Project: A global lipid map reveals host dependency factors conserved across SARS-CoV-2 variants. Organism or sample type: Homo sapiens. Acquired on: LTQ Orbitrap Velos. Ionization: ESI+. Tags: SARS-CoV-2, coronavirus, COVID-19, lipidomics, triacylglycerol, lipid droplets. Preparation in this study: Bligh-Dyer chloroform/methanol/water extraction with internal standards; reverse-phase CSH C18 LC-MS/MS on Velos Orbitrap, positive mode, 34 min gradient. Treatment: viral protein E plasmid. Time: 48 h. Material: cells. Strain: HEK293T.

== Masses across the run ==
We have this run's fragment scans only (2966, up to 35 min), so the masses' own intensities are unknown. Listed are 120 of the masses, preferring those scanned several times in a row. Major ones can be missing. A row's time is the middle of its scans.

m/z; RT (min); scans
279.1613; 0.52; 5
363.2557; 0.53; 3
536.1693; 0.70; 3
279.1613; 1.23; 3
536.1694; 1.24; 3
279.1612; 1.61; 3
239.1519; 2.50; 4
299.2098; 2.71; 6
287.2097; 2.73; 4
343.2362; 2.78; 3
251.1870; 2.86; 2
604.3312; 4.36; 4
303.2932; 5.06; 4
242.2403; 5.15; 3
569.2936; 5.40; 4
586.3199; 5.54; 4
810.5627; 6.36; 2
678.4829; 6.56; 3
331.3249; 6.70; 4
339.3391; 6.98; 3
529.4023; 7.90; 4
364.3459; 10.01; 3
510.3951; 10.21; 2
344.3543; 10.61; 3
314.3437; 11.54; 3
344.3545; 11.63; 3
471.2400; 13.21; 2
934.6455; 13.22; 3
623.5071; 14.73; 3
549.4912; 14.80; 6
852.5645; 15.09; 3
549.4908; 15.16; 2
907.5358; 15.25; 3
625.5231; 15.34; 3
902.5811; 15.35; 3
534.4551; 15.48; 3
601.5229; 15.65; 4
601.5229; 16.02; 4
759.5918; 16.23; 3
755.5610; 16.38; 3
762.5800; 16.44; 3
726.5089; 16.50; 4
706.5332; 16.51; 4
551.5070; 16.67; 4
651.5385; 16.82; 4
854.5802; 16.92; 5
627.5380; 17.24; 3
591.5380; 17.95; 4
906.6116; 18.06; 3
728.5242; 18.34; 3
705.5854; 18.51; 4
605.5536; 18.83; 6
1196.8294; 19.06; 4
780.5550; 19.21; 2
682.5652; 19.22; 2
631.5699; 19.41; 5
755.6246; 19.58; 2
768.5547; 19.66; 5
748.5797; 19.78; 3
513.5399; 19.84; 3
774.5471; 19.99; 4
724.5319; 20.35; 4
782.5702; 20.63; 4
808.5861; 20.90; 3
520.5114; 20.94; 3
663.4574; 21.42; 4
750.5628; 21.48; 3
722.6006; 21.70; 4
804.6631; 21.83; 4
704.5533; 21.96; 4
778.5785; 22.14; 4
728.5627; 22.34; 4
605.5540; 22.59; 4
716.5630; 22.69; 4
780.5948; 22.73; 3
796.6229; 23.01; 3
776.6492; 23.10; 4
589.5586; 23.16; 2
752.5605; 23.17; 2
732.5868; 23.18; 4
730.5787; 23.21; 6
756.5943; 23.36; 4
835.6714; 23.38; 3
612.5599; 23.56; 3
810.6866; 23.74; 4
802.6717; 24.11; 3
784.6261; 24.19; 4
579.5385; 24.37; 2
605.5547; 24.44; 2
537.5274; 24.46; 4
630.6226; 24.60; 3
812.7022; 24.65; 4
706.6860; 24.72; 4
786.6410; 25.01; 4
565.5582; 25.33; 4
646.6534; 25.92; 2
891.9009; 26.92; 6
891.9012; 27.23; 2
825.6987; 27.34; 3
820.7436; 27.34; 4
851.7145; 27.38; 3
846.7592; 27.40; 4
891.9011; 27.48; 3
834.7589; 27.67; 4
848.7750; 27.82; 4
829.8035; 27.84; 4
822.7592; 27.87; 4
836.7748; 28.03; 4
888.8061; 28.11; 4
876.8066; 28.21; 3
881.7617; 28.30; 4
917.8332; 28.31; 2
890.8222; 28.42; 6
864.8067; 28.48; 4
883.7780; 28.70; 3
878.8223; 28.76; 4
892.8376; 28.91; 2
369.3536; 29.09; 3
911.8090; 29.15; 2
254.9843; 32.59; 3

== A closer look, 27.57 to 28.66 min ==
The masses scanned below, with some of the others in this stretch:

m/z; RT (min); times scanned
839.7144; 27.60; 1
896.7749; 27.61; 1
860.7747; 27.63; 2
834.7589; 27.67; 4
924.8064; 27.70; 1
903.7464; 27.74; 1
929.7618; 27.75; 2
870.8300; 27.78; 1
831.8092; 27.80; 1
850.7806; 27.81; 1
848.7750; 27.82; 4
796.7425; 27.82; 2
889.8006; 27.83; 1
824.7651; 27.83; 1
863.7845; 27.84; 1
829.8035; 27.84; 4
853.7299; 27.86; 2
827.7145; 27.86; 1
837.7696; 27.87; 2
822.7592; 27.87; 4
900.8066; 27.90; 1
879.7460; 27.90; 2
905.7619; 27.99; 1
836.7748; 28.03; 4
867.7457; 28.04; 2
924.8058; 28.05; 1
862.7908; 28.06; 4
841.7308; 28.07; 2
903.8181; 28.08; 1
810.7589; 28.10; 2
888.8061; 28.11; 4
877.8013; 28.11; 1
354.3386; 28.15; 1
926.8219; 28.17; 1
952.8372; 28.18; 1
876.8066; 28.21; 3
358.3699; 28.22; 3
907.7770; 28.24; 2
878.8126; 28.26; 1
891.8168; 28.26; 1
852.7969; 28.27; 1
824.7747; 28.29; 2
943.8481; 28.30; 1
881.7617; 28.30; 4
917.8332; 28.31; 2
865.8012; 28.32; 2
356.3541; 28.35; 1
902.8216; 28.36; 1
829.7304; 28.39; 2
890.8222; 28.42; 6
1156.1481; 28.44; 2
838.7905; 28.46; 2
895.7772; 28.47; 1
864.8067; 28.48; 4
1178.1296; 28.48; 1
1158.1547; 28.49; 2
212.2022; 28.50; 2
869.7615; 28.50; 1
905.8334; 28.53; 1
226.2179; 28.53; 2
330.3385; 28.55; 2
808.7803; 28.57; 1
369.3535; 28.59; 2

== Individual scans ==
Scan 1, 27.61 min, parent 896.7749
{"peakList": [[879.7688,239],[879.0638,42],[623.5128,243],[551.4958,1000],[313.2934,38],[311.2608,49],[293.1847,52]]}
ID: The ion is C57H102NO6+. Confidence 1.00. Class: Glycerolipids.
Peak formulas, by exact mass:
311.2608 C19H35O3+

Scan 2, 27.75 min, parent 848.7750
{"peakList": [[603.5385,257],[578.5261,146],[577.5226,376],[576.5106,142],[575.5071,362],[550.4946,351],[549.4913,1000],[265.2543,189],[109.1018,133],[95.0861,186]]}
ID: [M+NH4]+ of TG 50:2, C53H98O6 (rule-based lipid annotation).
Peak formulas, by exact mass:
95.0861 C7H11+
109.1018 C8H13+
265.2543 C18H33O+
549.4913 C35H65O4+
575.5071 C37H67O4+
577.5226 C37H69O4+
603.5385 C39H71O4+

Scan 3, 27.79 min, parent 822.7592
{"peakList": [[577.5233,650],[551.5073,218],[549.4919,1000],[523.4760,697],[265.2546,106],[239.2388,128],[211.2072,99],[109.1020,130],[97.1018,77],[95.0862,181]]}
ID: [M+NH4]+ of TG 48:1, C51H96O6 (rule-based lipid annotation). Only the total of carbons and double bonds is known.
Peak formulas, by exact mass:
95.0862 C7H11+
97.1018 C7H13+
109.1020 C8H13+
211.2072 C14H27O+
239.2388 C16H31O+
265.2546 C18H33O+
523.4760 C33H63O4+
549.4919 C35H65O4+
551.5073 C35H67O4+
577.5233 C37H69O4+

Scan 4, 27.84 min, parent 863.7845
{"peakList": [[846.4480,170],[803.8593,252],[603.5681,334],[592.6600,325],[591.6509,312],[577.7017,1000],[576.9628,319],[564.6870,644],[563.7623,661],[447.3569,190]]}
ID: Tentative composition C53H103N2O6+. Another ion of the same compound would help confirm this.

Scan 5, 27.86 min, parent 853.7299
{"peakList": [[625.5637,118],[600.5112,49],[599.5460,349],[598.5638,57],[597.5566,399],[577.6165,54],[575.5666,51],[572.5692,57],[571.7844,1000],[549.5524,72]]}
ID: Elutes with scan 2, and the two masses fit one molecule, C53H98O6, as [M+NH4]+ there and [M+Na]+ here. So this ion is probably C53H98NaO6+.

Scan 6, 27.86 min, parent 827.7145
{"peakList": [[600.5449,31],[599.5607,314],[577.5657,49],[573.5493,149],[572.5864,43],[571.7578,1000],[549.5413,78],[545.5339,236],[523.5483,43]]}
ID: Comes out with scan 3, and together they fit one molecule, C51H96O6, as [M+NH4]+ there and [M+Na]+ here. That would make the ion C51H96NaO6+.

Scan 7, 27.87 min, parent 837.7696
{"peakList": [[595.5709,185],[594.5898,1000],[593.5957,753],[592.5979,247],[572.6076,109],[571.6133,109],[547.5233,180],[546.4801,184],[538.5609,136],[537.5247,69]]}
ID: Tentative composition C51H101N2O6+. Another ion of the same compound would help confirm this.

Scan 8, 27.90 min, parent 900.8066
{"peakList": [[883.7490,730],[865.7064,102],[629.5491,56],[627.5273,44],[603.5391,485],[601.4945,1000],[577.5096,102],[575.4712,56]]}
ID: The ion is C57H106NO6+. Some main peaks are unassigned, so the spectrum may be mixed.

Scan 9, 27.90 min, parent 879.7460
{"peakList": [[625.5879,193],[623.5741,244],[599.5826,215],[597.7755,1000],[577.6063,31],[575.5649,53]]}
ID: The ion is C55H100NaO6+. A better scan would help confirm this. Some main peaks are unassigned, so the spectrum may be mixed.

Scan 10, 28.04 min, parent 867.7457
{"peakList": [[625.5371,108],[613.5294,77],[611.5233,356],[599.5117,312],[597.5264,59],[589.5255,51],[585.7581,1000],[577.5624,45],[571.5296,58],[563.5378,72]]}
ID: The ion is C54H100NaO6+. A better scan would help confirm this. Some main peaks are unassigned, so the spectrum may be mixed.

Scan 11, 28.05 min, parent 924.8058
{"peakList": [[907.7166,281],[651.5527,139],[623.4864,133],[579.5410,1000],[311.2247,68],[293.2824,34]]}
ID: The ion is C59H106NO6+. Confidence 0.92. Class: Glycerolipids.
Peak formulas, by exact mass:
579.5410 C40H69NO+•

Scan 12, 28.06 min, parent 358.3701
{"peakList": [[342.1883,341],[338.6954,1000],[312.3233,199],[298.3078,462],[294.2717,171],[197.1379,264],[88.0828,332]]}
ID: Tentative composition C22H48NO2+. Some main peaks are unassigned, so the spectrum may be mixed.

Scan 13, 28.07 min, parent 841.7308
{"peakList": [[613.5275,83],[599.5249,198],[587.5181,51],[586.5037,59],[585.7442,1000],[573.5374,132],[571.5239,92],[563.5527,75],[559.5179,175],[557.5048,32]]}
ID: The ion is C52H98NaO6+. A better scan would help confirm this. Some main peaks are unassigned, so the spectrum may be mixed.

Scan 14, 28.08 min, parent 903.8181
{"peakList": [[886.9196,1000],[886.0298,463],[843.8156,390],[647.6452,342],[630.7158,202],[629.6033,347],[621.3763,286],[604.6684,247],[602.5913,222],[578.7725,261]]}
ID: Tentative composition C56H107N2O6+. Another ion of the same compound would help confirm this.

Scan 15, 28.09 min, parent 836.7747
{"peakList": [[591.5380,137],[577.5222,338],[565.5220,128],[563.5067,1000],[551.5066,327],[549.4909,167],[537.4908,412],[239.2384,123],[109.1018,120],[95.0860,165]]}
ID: triacylglycerol; TG 49:1; C52H98O6; [M+NH4]+. Only the total of carbons and double bonds is known.
Peak formulas, by exact mass:
95.0860 C7H11+
109.1018 C8H13+
239.2384 C16H31O+
537.4908 C34H65O4+
549.4909 C35H65O4+
551.5066 C35H67O4+
563.5067 C36H67O4+
565.5220 C36H69O4+
577.5222 C37H69O4+
591.5380 C38H71O4+

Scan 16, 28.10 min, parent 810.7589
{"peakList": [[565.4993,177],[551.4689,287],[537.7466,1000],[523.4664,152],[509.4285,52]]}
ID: Tentative composition C50H100NO6+.

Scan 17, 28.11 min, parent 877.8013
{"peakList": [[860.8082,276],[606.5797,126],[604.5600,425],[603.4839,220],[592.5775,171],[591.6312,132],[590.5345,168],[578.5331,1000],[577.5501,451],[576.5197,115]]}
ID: Tentative composition C54H105N2O6+. A better scan would help confirm this.

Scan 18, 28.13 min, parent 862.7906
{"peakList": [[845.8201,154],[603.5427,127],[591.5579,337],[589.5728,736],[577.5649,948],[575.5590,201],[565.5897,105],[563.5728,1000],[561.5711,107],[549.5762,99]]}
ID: Tentative composition C54H104NO6+.

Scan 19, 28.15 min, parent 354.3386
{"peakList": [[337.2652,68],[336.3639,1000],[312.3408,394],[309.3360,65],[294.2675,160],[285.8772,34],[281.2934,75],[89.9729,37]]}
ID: Tentative composition C22H44NO2+. Some main peaks are unassigned, so the spectrum may be mixed.

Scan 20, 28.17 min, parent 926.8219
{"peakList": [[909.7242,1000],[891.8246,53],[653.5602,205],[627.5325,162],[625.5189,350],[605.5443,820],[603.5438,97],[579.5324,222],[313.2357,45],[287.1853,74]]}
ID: The ion is C59H108NO6+. A better scan would help confirm this. Some main peaks are unassigned, so the spectrum may be mixed.

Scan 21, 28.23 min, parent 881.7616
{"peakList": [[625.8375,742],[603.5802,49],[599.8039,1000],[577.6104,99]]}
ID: The ion is C55H102NaO6+. A better scan would help confirm this. Some main peaks are unassigned, so the spectrum may be mixed.

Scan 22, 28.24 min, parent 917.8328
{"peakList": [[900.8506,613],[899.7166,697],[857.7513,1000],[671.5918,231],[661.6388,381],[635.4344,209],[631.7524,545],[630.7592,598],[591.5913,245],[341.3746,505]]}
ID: Tentative composition C57H109N2O6+. Another ion of the same compound would help confirm this.

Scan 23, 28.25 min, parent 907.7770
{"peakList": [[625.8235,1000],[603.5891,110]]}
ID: Tentative composition C57H104NaO6+. Some main peaks are unassigned, so the spectrum may be mixed.

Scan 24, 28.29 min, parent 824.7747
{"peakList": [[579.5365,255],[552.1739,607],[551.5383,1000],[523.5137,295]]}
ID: The ion is C51H102NO6+.

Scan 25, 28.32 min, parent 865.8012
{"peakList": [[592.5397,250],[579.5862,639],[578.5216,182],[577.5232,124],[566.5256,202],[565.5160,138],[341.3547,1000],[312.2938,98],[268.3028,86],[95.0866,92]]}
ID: Tentative composition C53H105N2O6+. A better scan would help confirm this. Confidence 0.77.
Peak formulas, by exact mass:
95.0866 C7H11+
341.3547 C21H45N2O+
577.5232 C37H69O4+
579.5862 C37H75N2O2+

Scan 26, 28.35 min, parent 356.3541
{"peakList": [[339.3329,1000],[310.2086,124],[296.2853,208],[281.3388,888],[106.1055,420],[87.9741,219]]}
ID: The ion is C22H46NO2+. Some main peaks are unassigned, so the spectrum may be mixed.

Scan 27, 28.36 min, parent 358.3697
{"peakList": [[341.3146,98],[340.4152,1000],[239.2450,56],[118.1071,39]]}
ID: The ion is C22H48NO2+.

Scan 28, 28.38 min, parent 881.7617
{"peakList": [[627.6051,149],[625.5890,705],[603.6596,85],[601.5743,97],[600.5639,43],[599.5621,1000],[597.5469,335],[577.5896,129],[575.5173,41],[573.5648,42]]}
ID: The ion is C55H102NaO6+. A better scan would help confirm this.

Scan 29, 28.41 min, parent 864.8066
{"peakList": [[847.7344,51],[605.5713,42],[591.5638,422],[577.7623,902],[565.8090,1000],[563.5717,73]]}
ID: Tentative composition C54H106NO6+. A better scan would help confirm this.

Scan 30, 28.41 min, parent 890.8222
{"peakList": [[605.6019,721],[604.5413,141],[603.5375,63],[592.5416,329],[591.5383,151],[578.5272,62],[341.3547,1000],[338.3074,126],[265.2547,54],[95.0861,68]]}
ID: The ion is C56H108NO6+.

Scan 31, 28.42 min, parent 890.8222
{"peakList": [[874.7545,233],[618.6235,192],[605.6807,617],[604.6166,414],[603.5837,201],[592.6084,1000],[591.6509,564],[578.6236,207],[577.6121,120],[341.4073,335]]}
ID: Tentative composition C56H108NO6+.

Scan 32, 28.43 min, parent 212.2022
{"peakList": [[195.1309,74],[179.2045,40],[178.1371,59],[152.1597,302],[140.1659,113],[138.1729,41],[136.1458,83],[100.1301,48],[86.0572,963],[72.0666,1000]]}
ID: Tentative composition C13H26NO+. A better scan would help confirm this. Some main peaks are unassigned, so the spectrum may be mixed.

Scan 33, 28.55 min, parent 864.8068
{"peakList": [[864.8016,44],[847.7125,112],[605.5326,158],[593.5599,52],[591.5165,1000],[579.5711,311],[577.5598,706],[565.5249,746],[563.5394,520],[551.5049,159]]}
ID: The ion is C54H106NO6+.

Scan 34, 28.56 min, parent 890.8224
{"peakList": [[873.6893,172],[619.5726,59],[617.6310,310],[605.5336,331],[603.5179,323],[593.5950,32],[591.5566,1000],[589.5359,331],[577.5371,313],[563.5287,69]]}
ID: Tentative composition C56H108NO6+.

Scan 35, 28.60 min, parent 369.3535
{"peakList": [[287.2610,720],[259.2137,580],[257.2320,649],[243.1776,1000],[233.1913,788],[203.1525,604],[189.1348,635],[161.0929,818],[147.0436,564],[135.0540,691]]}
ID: The ion is C27H45+. A better scan would help confirm this. Some main peaks are unassigned, so the spectrum may be mixed.

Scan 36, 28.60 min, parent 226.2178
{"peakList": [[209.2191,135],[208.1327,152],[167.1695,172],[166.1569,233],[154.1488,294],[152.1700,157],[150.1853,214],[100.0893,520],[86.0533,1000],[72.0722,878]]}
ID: Tentative composition C14H28NO+. Some main peaks are unassigned, so the spectrum may be mixed.

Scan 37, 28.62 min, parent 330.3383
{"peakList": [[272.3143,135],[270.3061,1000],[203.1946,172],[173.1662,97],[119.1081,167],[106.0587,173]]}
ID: The ion is C20H44NO2+. Some main peaks are unassigned, so the spectrum may be mixed.

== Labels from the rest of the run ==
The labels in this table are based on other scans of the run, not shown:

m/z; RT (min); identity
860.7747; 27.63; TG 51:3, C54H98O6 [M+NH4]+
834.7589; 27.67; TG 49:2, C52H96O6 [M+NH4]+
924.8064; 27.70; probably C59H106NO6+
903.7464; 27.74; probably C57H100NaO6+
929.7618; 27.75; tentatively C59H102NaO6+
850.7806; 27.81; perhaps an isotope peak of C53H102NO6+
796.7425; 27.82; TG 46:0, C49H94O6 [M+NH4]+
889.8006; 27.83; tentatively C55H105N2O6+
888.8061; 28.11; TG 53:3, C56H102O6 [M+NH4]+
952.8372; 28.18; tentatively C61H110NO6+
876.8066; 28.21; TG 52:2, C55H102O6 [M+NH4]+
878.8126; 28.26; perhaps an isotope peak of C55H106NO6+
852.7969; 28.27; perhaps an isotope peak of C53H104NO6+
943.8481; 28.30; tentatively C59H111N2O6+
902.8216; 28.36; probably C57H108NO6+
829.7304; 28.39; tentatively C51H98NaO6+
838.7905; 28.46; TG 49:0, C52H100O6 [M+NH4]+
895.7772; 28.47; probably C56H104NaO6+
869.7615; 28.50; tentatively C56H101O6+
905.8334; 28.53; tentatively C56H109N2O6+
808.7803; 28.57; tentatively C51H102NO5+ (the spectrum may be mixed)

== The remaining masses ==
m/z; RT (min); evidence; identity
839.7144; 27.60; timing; probably [M+Na]+ of the molecule that gives 834.7589 (TG 49:2)
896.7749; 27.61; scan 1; C57H102NO6+
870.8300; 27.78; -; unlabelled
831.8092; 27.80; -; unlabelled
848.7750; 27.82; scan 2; TG 50:2, C53H98O6 [M+NH4]+
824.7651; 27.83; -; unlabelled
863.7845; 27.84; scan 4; tentatively C53H103N2O6+
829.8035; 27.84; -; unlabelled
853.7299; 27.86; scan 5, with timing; probably [M+Na]+ of the molecule that gives 848.7750 (TG 50:2)
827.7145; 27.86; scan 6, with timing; probably [M+Na]+ of the molecule that gives 822.7592 (TG 48:1)
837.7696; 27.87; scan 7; tentatively C51H101N2O6+
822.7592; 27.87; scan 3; TG 48:1, C51H96O6 [M+NH4]+
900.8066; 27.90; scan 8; probably C57H106NO6+ (the spectrum may be mixed)
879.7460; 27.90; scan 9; probably C55H100NaO6+ (the spectrum may be mixed)
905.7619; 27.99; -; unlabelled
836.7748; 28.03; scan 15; TG 49:1, C52H98O6 [M+NH4]+
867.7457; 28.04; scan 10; probably C54H100NaO6+ (the spectrum may be mixed)
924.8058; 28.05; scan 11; C59H106NO6+
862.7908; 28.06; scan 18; tentatively C54H104NO6+
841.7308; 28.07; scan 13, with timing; probably [M+Na]+ of the molecule that gives 836.7748 (TG 49:1)
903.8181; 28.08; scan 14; tentatively C56H107N2O6+
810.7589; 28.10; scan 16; tentatively C50H100NO6+
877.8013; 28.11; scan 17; tentatively C54H105N2O6+
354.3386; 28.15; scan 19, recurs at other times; tentatively C22H44NO2+ (the spectrum may be mixed) (perhaps background, or a peak's tail)
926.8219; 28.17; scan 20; probably C59H108NO6+ (the spectrum may be mixed)
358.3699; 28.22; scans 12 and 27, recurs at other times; tentatively C22H48NO2+ (the spectrum may be mixed) (perhaps background, or a peak's tail)
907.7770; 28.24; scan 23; tentatively C57H104NaO6+ (the spectrum may be mixed)
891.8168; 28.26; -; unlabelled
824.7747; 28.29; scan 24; probably C51H102NO6+
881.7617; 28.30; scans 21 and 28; probably C55H102NaO6+ (the spectrum may be mixed)
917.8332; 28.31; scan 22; tentatively C57H109N2O6+
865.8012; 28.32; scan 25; tentatively C53H105N2O6+
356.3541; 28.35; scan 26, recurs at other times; probably C22H46NO2+ (the spectrum may be mixed) (perhaps background, or a peak's tail)
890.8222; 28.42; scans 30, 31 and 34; probably C56H108NO6+
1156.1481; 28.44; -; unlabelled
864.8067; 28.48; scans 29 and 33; tentatively C54H106NO6+
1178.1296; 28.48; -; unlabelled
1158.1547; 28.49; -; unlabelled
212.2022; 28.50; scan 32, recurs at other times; tentatively C13H26NO+ (the spectrum may be mixed) (perhaps background, or a peak's tail)
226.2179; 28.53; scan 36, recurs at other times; tentatively C14H28NO+ (the spectrum may be mixed) (perhaps background, or a peak's tail)
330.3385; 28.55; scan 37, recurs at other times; probably C20H44NO2+ (the spectrum may be mixed) (perhaps background, or a peak's tail)
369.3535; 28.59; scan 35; probably C27H45+ (the spectrum may be mixed)

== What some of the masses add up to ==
- At 27.67 min, 2 masses probably come from one molecule, TG 49:2 (C52H96O6): 834.7589 [M+NH4]+ and 839.7144 [M+Na]+.
- At 27.82 min, 2 masses probably come from one molecule, TG 50:2 (C53H98O6): 848.7750 [M+NH4]+ and 853.7299 [M+Na]+.
- At 27.87 min, 2 masses probably come from one molecule, TG 48:1 (C51H96O6): 822.7592 [M+NH4]+ and 827.7145 [M+Na]+.
- At 28.03 min, 2 masses probably come from one molecule, TG 49:1 (C52H98O6): 836.7748 [M+NH4]+ and 841.7308 [M+Na]+.